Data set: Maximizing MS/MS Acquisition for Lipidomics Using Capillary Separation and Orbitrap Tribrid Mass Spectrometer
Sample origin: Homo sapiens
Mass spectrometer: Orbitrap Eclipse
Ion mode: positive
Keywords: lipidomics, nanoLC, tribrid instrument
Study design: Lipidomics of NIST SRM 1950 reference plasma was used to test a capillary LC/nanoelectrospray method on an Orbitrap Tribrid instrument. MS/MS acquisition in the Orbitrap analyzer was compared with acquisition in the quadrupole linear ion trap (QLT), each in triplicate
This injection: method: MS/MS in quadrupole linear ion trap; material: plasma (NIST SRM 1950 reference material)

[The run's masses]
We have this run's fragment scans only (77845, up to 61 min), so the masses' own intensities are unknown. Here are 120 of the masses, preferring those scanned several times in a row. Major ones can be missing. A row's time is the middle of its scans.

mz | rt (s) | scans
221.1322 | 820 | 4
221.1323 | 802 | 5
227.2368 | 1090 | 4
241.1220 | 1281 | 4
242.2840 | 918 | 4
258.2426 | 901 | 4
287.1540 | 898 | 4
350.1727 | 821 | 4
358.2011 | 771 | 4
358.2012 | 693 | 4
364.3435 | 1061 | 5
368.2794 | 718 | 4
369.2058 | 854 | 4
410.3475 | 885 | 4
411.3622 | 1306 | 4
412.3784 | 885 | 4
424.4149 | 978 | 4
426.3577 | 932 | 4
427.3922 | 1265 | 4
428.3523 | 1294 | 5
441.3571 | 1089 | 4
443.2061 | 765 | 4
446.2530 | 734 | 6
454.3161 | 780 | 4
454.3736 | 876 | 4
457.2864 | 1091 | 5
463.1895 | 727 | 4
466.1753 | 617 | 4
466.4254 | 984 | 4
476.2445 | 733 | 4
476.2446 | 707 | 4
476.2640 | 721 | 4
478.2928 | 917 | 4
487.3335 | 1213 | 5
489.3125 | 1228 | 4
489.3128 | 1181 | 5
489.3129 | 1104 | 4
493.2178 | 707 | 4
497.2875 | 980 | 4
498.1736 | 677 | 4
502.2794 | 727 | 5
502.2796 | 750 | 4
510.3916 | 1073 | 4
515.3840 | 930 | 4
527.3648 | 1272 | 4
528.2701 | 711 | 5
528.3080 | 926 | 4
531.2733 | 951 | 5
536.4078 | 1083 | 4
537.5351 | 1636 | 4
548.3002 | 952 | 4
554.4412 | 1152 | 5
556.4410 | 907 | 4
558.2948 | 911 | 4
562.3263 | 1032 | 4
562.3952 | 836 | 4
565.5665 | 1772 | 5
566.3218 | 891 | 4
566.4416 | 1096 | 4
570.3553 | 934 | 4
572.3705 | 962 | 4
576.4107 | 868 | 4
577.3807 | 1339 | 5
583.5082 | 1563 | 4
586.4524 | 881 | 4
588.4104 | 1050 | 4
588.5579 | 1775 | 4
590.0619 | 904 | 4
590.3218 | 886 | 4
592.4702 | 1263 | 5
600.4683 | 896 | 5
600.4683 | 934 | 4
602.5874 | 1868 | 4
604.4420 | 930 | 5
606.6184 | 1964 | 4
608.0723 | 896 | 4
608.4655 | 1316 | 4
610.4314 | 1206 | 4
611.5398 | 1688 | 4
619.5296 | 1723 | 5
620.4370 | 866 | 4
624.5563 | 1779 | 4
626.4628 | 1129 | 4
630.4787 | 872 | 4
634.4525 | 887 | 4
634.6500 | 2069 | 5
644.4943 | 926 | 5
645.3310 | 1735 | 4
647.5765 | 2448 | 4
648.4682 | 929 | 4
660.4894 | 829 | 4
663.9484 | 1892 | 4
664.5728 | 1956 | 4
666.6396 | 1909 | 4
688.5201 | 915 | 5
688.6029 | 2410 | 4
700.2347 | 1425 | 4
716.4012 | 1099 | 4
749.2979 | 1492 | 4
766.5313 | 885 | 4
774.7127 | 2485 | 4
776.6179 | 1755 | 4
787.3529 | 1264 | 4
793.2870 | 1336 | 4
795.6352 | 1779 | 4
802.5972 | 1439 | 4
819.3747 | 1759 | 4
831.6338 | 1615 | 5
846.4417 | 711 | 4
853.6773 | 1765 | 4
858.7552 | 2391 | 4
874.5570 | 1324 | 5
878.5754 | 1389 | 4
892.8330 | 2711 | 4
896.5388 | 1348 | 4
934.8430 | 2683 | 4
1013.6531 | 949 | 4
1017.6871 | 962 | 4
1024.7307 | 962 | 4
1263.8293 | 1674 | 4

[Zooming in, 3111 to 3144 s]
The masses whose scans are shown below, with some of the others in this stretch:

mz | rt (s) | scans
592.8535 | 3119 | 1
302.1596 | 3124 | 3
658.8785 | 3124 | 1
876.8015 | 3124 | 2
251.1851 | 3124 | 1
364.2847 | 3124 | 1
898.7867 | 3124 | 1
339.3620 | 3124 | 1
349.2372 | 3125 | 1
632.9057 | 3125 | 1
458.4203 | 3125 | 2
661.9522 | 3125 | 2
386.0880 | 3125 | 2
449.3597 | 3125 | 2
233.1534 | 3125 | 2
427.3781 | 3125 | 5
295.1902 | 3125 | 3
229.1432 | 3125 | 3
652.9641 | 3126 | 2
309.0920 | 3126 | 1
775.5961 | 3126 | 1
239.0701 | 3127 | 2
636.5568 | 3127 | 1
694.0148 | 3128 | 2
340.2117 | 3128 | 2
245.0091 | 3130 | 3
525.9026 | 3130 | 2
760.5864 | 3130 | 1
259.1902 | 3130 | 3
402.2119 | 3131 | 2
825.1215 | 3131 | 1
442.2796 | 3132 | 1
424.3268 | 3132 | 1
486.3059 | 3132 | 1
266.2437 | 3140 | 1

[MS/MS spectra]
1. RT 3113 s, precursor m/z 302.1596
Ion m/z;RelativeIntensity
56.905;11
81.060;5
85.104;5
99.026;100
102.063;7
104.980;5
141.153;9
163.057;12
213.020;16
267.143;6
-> Ion formula C14H24NO6+; adduct and structure open. A better scan would help confirm this. Some main peaks are unassigned, so the spectrum may be mixed.

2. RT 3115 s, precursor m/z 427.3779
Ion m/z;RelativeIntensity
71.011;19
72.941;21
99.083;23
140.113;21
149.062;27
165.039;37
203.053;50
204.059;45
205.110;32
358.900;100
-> Ion formula C26H51O4+; adduct and structure open. A better scan would help confirm this. Some main peaks are unassigned, so the spectrum may be mixed.

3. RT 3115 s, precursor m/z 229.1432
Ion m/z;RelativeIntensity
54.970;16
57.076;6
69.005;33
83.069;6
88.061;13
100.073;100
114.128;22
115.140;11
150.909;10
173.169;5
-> Best ion formula, uncertain: C12H21O4+. This ion alone may not settle the call.

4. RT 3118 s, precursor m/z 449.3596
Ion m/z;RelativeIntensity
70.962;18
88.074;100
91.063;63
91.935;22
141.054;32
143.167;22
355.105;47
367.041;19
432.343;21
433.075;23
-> Best ion formula, uncertain: C26H50NaO4+. This ion alone may not settle the call. Some main peaks are unassigned, so the spectrum may be mixed.

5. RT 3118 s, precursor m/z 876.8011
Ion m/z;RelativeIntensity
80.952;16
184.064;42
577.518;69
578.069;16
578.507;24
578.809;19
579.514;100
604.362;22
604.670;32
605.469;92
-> Best ion formula, uncertain: C55H106NO6+. Some main peaks are unassigned, so the spectrum may be mixed.

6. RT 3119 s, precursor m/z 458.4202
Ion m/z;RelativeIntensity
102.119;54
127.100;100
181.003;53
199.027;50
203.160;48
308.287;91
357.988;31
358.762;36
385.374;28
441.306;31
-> Best ion formula, uncertain: C27H56NO4+. A better scan would help confirm this. Some main peaks are unassigned, so the spectrum may be mixed.

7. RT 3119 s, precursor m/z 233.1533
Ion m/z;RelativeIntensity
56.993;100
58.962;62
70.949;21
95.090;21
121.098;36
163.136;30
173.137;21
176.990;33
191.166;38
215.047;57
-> Unassigned.

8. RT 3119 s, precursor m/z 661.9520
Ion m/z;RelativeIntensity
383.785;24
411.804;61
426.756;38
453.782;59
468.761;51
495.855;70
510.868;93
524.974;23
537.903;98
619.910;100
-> Likely inorganic or metal-containing ion.

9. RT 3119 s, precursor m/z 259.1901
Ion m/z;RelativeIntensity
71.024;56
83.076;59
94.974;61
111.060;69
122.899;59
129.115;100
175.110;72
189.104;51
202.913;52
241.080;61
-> Best ion formula, uncertain: C14H27O4+. A better scan would help confirm this. Some main peaks are unassigned, so the spectrum may be mixed.

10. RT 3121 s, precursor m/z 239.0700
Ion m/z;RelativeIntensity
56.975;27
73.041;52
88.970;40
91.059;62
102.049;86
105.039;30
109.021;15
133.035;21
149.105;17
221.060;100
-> Best ion formula, uncertain: C15H11O3+. Some main peaks are unassigned, so the spectrum may be mixed.

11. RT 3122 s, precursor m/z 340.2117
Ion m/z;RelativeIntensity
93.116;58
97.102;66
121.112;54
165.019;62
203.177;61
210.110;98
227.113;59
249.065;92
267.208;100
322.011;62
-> Best ion formula, uncertain: C18H30NO5+.

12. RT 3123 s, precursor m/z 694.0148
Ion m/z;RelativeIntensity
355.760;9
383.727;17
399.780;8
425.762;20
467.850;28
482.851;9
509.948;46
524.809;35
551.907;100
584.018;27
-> Likely inorganic or metal-containing ion.

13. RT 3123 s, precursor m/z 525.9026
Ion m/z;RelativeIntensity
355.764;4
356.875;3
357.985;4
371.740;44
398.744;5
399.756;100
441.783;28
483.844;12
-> Likely inorganic or metal-containing ion.

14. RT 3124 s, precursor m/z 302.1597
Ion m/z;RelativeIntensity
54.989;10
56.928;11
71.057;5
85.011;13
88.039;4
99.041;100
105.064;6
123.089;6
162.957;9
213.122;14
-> Ion formula C14H24NO6+; adduct and structure open. A better scan would help confirm this. Some main peaks are unassigned, so the spectrum may be mixed.

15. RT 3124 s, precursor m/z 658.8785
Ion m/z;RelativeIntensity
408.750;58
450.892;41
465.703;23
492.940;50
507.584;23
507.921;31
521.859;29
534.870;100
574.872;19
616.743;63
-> Likely inorganic or metal-containing ion.

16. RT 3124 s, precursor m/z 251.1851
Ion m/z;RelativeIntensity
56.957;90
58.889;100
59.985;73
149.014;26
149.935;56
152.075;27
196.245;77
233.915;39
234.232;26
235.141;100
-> No confident match or formula.

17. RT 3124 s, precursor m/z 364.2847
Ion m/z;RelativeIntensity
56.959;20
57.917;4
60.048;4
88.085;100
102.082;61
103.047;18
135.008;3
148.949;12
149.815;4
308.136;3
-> Best ion formula, uncertain: C22H38NO3+. Some main peaks are unassigned, so the spectrum may be mixed.

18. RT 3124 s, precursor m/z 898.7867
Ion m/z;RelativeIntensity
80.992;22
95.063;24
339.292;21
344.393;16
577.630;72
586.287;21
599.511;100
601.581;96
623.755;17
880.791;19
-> Ion formula C57H104NO6+; adduct and structure open.

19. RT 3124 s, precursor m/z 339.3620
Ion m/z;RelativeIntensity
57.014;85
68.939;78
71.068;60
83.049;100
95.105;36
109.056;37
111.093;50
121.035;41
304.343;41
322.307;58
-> No confident match or formula.

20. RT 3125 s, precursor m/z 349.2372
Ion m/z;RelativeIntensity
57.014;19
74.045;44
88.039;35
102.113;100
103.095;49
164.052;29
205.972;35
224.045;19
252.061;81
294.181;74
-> Best ion formula, uncertain: C21H33O4+. Some main peaks are unassigned, so the spectrum may be mixed.

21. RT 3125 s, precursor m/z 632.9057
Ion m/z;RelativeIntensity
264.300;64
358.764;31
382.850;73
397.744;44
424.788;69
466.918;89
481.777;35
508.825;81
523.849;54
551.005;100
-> Likely inorganic or metal-containing ion.

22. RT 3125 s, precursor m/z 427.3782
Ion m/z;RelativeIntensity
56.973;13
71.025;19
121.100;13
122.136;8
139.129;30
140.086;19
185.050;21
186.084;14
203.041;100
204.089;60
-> Best ion formula, uncertain: C26H51O4+. A better scan would help confirm this. Some main peaks are unassigned, so the spectrum may be mixed.

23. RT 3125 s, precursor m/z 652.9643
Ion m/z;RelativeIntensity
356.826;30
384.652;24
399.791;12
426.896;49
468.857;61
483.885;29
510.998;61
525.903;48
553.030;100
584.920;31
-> Likely inorganic or metal-containing ion.

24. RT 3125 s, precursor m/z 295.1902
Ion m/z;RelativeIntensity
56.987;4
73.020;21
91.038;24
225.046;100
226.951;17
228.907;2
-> Best ion formula, uncertain: C17H27O4+. Some main peaks are unassigned, so the spectrum may be mixed.

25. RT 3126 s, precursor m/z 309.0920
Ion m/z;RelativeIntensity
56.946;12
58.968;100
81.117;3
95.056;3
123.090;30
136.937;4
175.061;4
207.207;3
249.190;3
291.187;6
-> Best ion formula, uncertain: C16H19Cl2N2+.
Peaks: m/z 58.968 C2Cl+

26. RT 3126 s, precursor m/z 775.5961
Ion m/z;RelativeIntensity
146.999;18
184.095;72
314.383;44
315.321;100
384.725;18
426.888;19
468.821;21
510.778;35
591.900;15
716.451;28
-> Best ion formula, uncertain: C42H84N2O8P+. Some main peaks are unassigned, so the spectrum may be mixed.

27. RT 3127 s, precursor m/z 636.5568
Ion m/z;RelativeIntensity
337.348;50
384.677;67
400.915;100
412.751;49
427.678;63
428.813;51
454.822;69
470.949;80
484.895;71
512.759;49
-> Likely inorganic or metal-containing ion.

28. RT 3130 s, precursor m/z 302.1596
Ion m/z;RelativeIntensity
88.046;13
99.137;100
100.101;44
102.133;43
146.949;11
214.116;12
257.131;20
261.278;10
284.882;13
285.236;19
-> Ion formula C14H24NO6+; adduct and structure open. A better scan would help confirm this. Some main peaks are unassigned, so the spectrum may be mixed.

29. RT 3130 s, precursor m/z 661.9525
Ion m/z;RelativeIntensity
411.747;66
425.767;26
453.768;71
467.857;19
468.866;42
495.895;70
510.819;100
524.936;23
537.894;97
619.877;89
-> Likely inorganic or metal-containing ion.

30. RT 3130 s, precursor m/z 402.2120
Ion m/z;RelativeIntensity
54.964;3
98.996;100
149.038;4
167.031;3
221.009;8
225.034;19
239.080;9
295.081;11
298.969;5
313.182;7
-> Likely siloxane background ion. A better scan would help confirm this.

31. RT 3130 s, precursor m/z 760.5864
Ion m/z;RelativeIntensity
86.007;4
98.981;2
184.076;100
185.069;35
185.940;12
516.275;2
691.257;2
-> C42H83NO8P+; most likely C42H82NO8P as [M+H]+. No structure assigned. Likely class: Glycerophospholipids.
Peaks: m/z 184.076 C12H10NO+

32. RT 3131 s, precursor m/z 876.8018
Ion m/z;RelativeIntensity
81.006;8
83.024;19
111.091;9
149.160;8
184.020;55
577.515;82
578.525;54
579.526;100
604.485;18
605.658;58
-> Ion formula C55H106NO6+; adduct and structure open.

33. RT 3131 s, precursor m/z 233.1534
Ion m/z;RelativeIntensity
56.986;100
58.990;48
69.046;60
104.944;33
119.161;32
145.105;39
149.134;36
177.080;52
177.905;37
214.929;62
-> No annotation.

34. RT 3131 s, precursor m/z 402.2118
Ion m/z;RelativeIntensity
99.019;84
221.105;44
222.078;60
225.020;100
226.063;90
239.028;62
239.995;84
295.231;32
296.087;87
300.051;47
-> Likely siloxane background ion. A better scan would help confirm this.

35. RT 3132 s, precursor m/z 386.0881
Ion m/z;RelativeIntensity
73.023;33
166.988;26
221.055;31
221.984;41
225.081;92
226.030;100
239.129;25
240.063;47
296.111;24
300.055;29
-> Candidate ion formulas, none certain: C16H16F3N3O3P+, score 0.12.

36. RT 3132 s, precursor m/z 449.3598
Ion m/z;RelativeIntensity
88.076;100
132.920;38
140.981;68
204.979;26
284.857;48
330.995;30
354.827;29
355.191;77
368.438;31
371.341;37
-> Ion formula C26H50NaO4+; adduct and structure open. This ion alone may not settle the call. Some main peaks are unassigned, so the spectrum may be mixed.

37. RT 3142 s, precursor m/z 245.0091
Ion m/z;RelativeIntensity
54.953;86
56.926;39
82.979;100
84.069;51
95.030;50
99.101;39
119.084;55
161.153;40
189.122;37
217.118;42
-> No confident match or formula.

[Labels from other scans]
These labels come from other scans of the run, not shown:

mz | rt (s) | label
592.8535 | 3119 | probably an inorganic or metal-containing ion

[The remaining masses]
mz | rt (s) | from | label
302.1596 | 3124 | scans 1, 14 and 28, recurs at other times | probably C14H24NO6+ (the spectrum may be mixed) (perhaps background, or a peak's tail)
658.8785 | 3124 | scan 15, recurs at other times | probably an inorganic or metal-containing ion (perhaps background, or a peak's tail)
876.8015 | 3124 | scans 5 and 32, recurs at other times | tentatively C55H106NO6+ (the spectrum may be mixed) (perhaps background, or a peak's tail)
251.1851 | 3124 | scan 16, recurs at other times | unlabelled (perhaps background, or a peak's tail)
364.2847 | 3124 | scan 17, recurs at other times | tentatively C22H38NO3+ (the spectrum may be mixed) (perhaps background, or a peak's tail)
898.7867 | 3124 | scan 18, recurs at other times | probably C57H104NO6+ (perhaps background, or a peak's tail)
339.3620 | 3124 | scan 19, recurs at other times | unlabelled (perhaps background, or a peak's tail)
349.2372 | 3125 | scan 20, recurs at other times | tentatively C21H33O4+ (the spectrum may be mixed) (perhaps background, or a peak's tail)
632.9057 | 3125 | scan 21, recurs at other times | probably an inorganic or metal-containing ion (perhaps background, or a peak's tail)
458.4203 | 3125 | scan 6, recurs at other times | tentatively C27H56NO4+ (the spectrum may be mixed) (perhaps background, or a peak's tail)
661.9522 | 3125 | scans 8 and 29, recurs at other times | probably an inorganic or metal-containing ion (perhaps background, or a peak's tail)
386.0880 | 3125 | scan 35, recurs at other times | unlabelled (perhaps background, or a peak's tail)
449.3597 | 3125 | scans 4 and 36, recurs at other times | tentatively C26H50NaO4+ (the spectrum may be mixed) (perhaps background, or a peak's tail)
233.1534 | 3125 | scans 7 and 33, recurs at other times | unlabelled (perhaps background, or a peak's tail)
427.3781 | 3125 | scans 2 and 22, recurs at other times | probably C26H51O4+ (the spectrum may be mixed) (perhaps background, or a peak's tail)
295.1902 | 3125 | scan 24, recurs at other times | tentatively C17H27O4+ (the spectrum may be mixed) (perhaps background, or a peak's tail)
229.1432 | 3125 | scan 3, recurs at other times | tentatively C12H21O4+ (perhaps background, or a peak's tail)
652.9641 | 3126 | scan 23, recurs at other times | probably an inorganic or metal-containing ion (perhaps background, or a peak's tail)
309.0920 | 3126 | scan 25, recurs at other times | tentatively C16H19Cl2N2+ (perhaps background, or a peak's tail)
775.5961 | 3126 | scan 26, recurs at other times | tentatively C42H84N2O8P+ (the spectrum may be mixed) (perhaps background, or a peak's tail)
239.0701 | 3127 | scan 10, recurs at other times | tentatively C15H11O3+ (the spectrum may be mixed) (perhaps background, or a peak's tail)
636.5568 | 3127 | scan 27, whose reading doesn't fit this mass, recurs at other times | unlabelled (perhaps background, or a peak's tail)
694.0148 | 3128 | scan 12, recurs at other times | probably an inorganic or metal-containing ion (perhaps background, or a peak's tail)
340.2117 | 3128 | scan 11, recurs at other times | tentatively C18H30NO5+ (perhaps background, or a peak's tail)
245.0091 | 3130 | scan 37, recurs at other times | unlabelled (perhaps background, or a peak's tail)
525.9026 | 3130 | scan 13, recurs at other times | probably an inorganic or metal-containing ion (perhaps background, or a peak's tail)
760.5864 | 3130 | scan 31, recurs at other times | probably C42H82NO8P [M+H]+ (perhaps background, or a peak's tail)
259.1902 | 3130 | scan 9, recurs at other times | tentatively C14H27O4+ (the spectrum may be mixed) (perhaps background, or a peak's tail)
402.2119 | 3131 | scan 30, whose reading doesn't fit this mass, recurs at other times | unlabelled (perhaps background, or a peak's tail)
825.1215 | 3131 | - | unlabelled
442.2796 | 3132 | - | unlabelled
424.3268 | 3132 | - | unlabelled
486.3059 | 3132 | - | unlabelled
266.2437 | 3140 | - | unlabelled